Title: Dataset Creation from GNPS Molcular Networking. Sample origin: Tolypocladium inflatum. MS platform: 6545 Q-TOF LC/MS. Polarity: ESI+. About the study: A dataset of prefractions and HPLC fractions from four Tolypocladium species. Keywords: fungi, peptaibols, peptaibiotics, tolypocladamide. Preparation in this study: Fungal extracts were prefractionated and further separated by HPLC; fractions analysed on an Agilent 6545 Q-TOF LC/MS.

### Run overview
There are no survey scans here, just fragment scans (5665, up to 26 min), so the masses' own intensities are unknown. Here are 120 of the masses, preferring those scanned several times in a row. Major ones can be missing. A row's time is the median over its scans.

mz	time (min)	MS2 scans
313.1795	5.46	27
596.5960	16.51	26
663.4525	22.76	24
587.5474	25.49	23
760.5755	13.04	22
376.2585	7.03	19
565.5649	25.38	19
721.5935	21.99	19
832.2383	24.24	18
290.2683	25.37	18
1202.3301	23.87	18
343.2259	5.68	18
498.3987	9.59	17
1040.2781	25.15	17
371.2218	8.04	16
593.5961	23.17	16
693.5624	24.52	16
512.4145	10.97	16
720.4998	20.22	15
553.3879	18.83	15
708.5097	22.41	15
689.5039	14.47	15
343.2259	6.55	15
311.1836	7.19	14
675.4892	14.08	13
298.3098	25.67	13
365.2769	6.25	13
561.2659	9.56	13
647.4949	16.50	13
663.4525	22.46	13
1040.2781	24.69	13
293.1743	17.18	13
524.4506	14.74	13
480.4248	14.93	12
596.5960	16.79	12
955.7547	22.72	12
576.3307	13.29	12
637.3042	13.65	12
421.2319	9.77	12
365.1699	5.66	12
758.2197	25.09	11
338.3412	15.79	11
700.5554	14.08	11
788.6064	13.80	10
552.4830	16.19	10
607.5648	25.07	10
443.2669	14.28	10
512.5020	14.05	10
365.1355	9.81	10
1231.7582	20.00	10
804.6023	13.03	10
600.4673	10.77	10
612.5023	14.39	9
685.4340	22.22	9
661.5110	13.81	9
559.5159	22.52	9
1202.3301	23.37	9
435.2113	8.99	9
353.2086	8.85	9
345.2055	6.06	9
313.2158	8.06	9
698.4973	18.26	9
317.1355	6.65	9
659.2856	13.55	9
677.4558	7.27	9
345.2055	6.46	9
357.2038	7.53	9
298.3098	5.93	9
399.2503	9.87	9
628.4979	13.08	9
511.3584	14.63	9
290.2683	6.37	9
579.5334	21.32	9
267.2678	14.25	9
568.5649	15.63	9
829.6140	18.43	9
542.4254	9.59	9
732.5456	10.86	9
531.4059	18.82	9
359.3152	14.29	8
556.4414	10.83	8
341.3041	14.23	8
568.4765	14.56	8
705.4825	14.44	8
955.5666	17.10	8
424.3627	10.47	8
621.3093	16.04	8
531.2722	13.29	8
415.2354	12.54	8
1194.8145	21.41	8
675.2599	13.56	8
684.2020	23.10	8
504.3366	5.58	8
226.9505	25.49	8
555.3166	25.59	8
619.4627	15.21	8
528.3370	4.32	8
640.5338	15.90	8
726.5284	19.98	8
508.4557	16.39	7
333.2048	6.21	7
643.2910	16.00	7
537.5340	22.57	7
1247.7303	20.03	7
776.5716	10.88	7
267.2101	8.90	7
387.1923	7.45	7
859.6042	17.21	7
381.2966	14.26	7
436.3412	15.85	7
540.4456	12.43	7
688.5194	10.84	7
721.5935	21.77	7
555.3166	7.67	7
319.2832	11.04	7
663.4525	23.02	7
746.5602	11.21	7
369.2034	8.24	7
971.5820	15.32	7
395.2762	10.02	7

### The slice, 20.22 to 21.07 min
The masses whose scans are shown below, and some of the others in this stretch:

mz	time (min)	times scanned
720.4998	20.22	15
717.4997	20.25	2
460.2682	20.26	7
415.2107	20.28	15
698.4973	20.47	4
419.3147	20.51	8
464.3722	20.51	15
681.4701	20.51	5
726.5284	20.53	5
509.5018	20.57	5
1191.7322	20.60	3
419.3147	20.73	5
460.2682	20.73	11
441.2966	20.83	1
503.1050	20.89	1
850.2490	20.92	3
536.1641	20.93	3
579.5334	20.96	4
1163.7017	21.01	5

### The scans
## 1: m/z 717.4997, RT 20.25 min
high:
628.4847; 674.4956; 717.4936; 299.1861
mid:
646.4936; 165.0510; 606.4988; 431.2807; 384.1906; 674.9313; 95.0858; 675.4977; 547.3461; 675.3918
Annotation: Mass differences fit HNCO to 674.4956. Low-mass fragments fit 95.0858 C7H11+. No formula scored well. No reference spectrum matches.

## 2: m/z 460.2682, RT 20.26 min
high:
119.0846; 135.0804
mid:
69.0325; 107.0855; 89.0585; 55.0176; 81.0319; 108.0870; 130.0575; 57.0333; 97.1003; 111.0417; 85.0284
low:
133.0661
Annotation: Low-mass fragments fit 119.0846 C9H11+, 107.0855 C8H11+, 97.1003 C7H13+, 85.0284 C4H5O2+, 57.0333 C3H5O+, 55.0176 C3H3O+. No formula scored well. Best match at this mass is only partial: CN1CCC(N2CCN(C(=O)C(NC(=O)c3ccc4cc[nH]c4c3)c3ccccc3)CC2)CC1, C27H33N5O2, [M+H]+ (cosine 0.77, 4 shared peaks).

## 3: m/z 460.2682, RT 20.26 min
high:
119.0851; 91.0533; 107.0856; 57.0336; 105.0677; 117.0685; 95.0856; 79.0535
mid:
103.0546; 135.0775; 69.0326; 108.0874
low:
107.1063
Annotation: Low-mass fragments fit 119.0851 C9H11+, 107.0856 C8H11+, 103.0546 C8H7+, 95.0856 C7H11+, 91.0533 C7H7+, 79.0535 C6H7+, 57.0336 C3H5O+. Often a marker: 91.0533 (benzyl or tropylium); isomers are possible. No formula scored well. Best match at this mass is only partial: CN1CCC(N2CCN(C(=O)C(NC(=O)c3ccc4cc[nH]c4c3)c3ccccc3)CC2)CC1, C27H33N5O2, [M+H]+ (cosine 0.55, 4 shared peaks).

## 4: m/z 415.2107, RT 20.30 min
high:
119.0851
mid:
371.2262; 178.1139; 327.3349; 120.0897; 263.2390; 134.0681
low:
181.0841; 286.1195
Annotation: Best ion formula, uncertain: C24H31O6+.
Annotated peaks:
- 119.0851 = C9H11+
Chance of each structure for C24H30O6 [M+H]+:
- 0.16 Dimethyldibenzylidene sorbitol, Cc1ccc(C2OC3COC(c4ccc(C)c(C)c4)OC3C(C(O)CO)O2)cc1C
- 0.04 CCc1ccc(C2OC3COC(c4ccc(CC)cc4)OC3C(C(O)CO)O2)cc1
- 0.80 none of these

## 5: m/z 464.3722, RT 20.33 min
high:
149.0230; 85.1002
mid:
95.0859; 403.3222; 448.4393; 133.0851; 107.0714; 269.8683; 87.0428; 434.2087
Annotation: Composition C28H50NO4+; not identified further. Likely class: Benzene and substituted derivatives.
Annotated peaks:
- 85.1002 = C6H13+
- 95.0859 = C7H11+
- 149.0230 = C8H5O3+
- 403.3222 = C26H43O3+ (loss of C2H7NO)

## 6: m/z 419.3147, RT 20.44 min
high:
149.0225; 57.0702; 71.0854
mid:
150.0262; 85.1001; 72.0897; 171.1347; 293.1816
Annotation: [M+H]+, C26H42O4, CC(C)CCCCCCOC(=O)c1ccccc1C(=O)OCCCCCCC(C)C, Diisononyl phthalate [level 2] Isomers are not excluded.
Annotated peaks:
- 57.0702 = C4H9+
- 71.0854 = C5H11+
- 85.1001 = C6H13+
- 149.0225 = C8H5O3+

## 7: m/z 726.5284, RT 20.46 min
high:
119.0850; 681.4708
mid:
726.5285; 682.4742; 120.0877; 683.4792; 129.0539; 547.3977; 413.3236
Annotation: Mass differences fit C2H7N to 681.4708. Low-mass fragments fit 119.0850 C9H11+. No formula scored well. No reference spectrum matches.

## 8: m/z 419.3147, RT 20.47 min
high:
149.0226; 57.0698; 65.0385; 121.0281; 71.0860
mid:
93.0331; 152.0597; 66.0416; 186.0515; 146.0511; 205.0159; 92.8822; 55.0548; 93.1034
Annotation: [M+H]+ of Diisononyl phthalate (C26H42O4); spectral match. CC(C)CCCCCCOC(=O)c1ccccc1C(=O)OCCCCCCC(C)C A positional isomer or stereoisomer could give the same spectrum.
Annotated peaks:
- 57.0698 = C4H9+
- 65.0385 = C5H5+
- 71.0860 = C5H11+
- 93.0331 = C6H5O+
- 121.0281 = C7H5O2+
- 149.0226 = C8H5O3+

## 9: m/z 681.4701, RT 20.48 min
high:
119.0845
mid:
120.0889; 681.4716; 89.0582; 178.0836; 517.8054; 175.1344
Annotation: Best ion formula, uncertain: C42H65O7+. Another ion of the same compound would help confirm this.
Annotated peaks:
- 119.0845 = C9H11+
- 681.4716 = C42H65O7+ (precursor)

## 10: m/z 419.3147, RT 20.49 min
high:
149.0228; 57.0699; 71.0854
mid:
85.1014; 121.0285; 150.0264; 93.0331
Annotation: Neutral formula C26H42O4 ([M+H]+); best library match Diisononyl phthalate, SMILES CC(C)CCCCCCOC(=O)c1ccccc1C(=O)OCCCCCCC(C)C. No standard was run, so an isomer is possible. Class: Benzene and substituted derivatives.
Annotated peaks:
- 57.0699 = C4H9+
- 71.0854 = C5H11+
- 85.1014 = C6H13+
- 93.0331 = C6H5O+
- 121.0285 = C7H5O2+
- 149.0228 = C8H5O3+

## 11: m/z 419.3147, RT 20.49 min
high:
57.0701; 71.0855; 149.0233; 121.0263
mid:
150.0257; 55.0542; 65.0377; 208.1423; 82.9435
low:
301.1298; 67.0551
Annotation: Neutral formula C26H42O4 ([M+H]+); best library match Diisononyl phthalate, SMILES CC(C)CCCCCCOC(=O)c1ccccc1C(=O)OCCCCCCC(C)C. Isomers are not excluded.
Annotated peaks:
- 57.0701 = C4H9+
- 65.0377 = C5H5+
- 71.0855 = C5H11+
- 149.0233 = C8H5O3+

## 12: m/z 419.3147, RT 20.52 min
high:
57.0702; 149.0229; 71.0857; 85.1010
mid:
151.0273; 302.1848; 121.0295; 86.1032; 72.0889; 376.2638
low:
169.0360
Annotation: [M+H]+ of Diisononyl phthalate (C26H42O4); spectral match. CC(C)CCCCCCOC(=O)c1ccccc1C(=O)OCCCCCCC(C)C Regioisomers cannot be ruled out by MS2. Compound class: Benzene and substituted derivatives.
Annotated peaks:
- 57.0702 = C4H9+
- 71.0857 = C5H11+
- 85.1010 = C6H13+
- 149.0229 = C8H5O3+

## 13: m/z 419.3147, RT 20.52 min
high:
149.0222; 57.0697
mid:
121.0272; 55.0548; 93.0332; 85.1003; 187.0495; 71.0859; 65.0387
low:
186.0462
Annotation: Level 2: Diisononyl phthalate | C26H42O4 | [M+H]+ | CC(C)CCCCCCOC(=O)c1ccccc1C(=O)OCCCCCCC(C)C Stereochemistry is not determined.
Annotated peaks:
- 57.0697 = C4H9+
- 65.0387 = C5H5+
- 71.0859 = C5H11+
- 85.1003 = C6H13+
- 93.0332 = C6H5O+
- 149.0222 = C8H5O3+

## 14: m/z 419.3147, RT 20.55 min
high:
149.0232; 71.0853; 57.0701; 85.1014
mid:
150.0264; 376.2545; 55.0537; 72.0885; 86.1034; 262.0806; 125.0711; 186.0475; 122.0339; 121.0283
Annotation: [M+H]+, C26H42O4, CC(C)CCCCCCOC(=O)c1ccccc1C(=O)OCCCCCCC(C)C, Diisononyl phthalate [level 2] Isomers are not excluded. Class: Benzenoids / Benzene and substituted derivatives.
Annotated peaks:
- 57.0701 = C4H9+
- 71.0853 = C5H11+
- 85.1014 = C6H13+
- 121.0283 = C7H5O2+
- 149.0232 = C8H5O3+

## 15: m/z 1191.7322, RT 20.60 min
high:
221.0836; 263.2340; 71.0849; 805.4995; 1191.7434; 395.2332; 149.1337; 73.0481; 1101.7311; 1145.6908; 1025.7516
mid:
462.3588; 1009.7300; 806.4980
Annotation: Mass differences fit C2H6O to 1145.6908. Low-mass fragments fit 71.0849 C5H11+. No formula scored well. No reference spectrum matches.

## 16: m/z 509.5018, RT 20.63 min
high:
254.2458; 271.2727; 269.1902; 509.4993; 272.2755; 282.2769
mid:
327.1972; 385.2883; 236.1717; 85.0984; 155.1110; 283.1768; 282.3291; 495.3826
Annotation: Composition C32H65N2O2+; not identified further. A better scan would help confirm this.

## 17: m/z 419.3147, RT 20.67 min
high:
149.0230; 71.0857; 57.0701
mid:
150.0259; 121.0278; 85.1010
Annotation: Level 2: Diisononyl phthalate | C26H42O4 | [M+H]+ | CC(C)CCCCCCOC(=O)c1ccccc1C(=O)OCCCCCCC(C)C No standard was run, so an isomer is possible.
Annotated peaks:
- 57.0701 = C4H9+
- 71.0857 = C5H11+
- 85.1010 = C6H13+
- 121.0278 = C7H5O2+
- 149.0230 = C8H5O3+

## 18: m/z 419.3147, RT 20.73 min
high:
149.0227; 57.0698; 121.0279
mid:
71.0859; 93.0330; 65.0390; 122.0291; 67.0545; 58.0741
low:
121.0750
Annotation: Diisononyl phthalate, C26H42O4, [M+H]+, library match (level 2). SMILES CC(C)CCCCCCOC(=O)c1ccccc1C(=O)OCCCCCCC(C)C Stereochemistry is not determined.
Annotated peaks:
- 57.0698 = C4H9+
- 65.0390 = C5H5+
- 71.0859 = C5H11+
- 93.0330 = C6H5O+
- 121.0279 = C7H5O2+
- 149.0227 = C8H5O3+

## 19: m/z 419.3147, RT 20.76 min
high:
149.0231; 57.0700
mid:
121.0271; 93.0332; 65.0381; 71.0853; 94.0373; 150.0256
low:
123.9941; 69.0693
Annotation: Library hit: Diisononyl phthalate; C26H42O4; [M+H]+; CC(C)CCCCCCOC(=O)c1ccccc1C(=O)OCCCCCCC(C)C. Isomers are not excluded. Compound class: Benzenoids / Benzene and substituted derivatives.
Annotated peaks:
- 57.0700 = C4H9+
- 65.0381 = C5H5+
- 71.0853 = C5H11+
- 93.0332 = C6H5O+
- 149.0231 = C8H5O3+

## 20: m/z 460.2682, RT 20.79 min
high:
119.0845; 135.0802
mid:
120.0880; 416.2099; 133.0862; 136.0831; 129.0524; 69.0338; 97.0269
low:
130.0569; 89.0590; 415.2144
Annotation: Best ion formula, uncertain: C26H38NO6+. A better scan would help confirm this.
Annotated peaks:
- 69.0338 = C4H5O+
- 119.0845 = C9H11+
- 135.0802 = C9H11O+

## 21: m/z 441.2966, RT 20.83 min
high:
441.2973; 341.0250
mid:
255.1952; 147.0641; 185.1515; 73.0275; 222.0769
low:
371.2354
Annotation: Best ion formula, uncertain: C26H42NaO4+. A better scan would help confirm this.

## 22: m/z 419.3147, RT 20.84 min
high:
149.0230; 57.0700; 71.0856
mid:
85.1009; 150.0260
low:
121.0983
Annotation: Neutral formula C26H42O4 ([M+H]+); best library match Diisononyl phthalate, SMILES CC(C)CCCCCCOC(=O)c1ccccc1C(=O)OCCCCCCC(C)C. Regioisomers cannot be ruled out by MS2.
Annotated peaks:
- 57.0700 = C4H9+
- 71.0856 = C5H11+
- 85.1009 = C6H13+
- 149.0230 = C8H5O3+

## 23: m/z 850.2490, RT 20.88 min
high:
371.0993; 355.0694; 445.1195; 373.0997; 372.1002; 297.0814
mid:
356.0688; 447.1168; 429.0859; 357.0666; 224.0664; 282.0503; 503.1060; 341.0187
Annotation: Reads as siloxane background ion. A better scan would help confirm this.

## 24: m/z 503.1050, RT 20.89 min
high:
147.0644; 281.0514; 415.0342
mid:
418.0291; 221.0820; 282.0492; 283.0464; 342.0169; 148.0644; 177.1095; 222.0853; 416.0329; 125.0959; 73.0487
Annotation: Reads as siloxane background ion.

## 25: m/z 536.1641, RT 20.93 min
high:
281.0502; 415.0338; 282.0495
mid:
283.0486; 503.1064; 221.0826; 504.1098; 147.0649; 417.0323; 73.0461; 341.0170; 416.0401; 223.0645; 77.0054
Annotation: Reads as siloxane background ion.

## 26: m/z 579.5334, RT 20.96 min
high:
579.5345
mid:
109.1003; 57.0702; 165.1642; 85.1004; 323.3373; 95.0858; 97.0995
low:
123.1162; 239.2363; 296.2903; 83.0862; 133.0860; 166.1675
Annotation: Composition C37H71O4+; not identified further. Likely class: Glycerolipids.
Annotated peaks:
- 57.0702 = C4H9+
- 83.0862 = C6H11+
- 85.1004 = C6H13+
- 95.0858 = C7H11+
- 109.1003 = C8H13+
- 123.1162 = C9H15+
- 165.1642 = C12H21+
- 239.2363 = C16H31O+
- 579.5345 = C37H71O4+ (precursor)

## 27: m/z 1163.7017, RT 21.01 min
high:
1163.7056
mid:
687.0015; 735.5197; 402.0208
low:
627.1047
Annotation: Best ion formula, uncertain: C68H100NaO14+.

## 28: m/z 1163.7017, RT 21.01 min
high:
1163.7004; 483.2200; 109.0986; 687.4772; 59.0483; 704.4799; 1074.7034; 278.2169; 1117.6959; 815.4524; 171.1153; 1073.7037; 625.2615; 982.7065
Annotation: Mass differences fit CH2O2 to 1117.6959. Low-mass fragments fit 59.0483 C3H7O+. No formula scored well. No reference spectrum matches.

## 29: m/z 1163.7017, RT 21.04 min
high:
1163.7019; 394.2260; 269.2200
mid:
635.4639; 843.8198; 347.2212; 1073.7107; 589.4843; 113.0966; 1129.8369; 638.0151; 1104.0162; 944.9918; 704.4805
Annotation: Low-mass fragments fit 113.0966 C7H13O+. No formula scored well. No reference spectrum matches.

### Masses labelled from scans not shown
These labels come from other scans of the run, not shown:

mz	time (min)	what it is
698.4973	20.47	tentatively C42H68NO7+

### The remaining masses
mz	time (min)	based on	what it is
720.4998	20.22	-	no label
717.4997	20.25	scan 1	no label
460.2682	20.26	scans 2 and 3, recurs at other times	no label (perhaps background, or a peak's tail)
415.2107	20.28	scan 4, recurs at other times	tentatively C24H31O6+ (perhaps background, or a peak's tail)
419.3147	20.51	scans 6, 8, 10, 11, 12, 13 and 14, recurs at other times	putatively Diisononyl phthalate or an isomer, C26H42O4 [M+H]+, usually a lab contaminant (perhaps background, or a peak's tail)
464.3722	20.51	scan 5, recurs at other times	C28H50NO4+ (perhaps background, or a peak's tail)
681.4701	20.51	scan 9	tentatively C42H65O7+
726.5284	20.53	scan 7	no label
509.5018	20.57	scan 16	probably C32H65N2O2+
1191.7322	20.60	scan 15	no label
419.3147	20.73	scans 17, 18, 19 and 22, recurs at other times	putatively Diisononyl phthalate or an isomer, C26H42O4 [M+H]+, usually a lab contaminant (perhaps background, or a peak's tail)
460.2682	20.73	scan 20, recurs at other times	tentatively C26H38NO6+ (perhaps background, or a peak's tail)
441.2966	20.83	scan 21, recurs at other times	tentatively C26H42NaO4+ (perhaps background, or a peak's tail)
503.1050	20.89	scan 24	probably a siloxane background ion
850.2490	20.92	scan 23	probably a siloxane background ion
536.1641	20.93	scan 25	probably a siloxane background ion
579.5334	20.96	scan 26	C37H71O4+
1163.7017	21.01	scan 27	tentatively C68H100NaO14+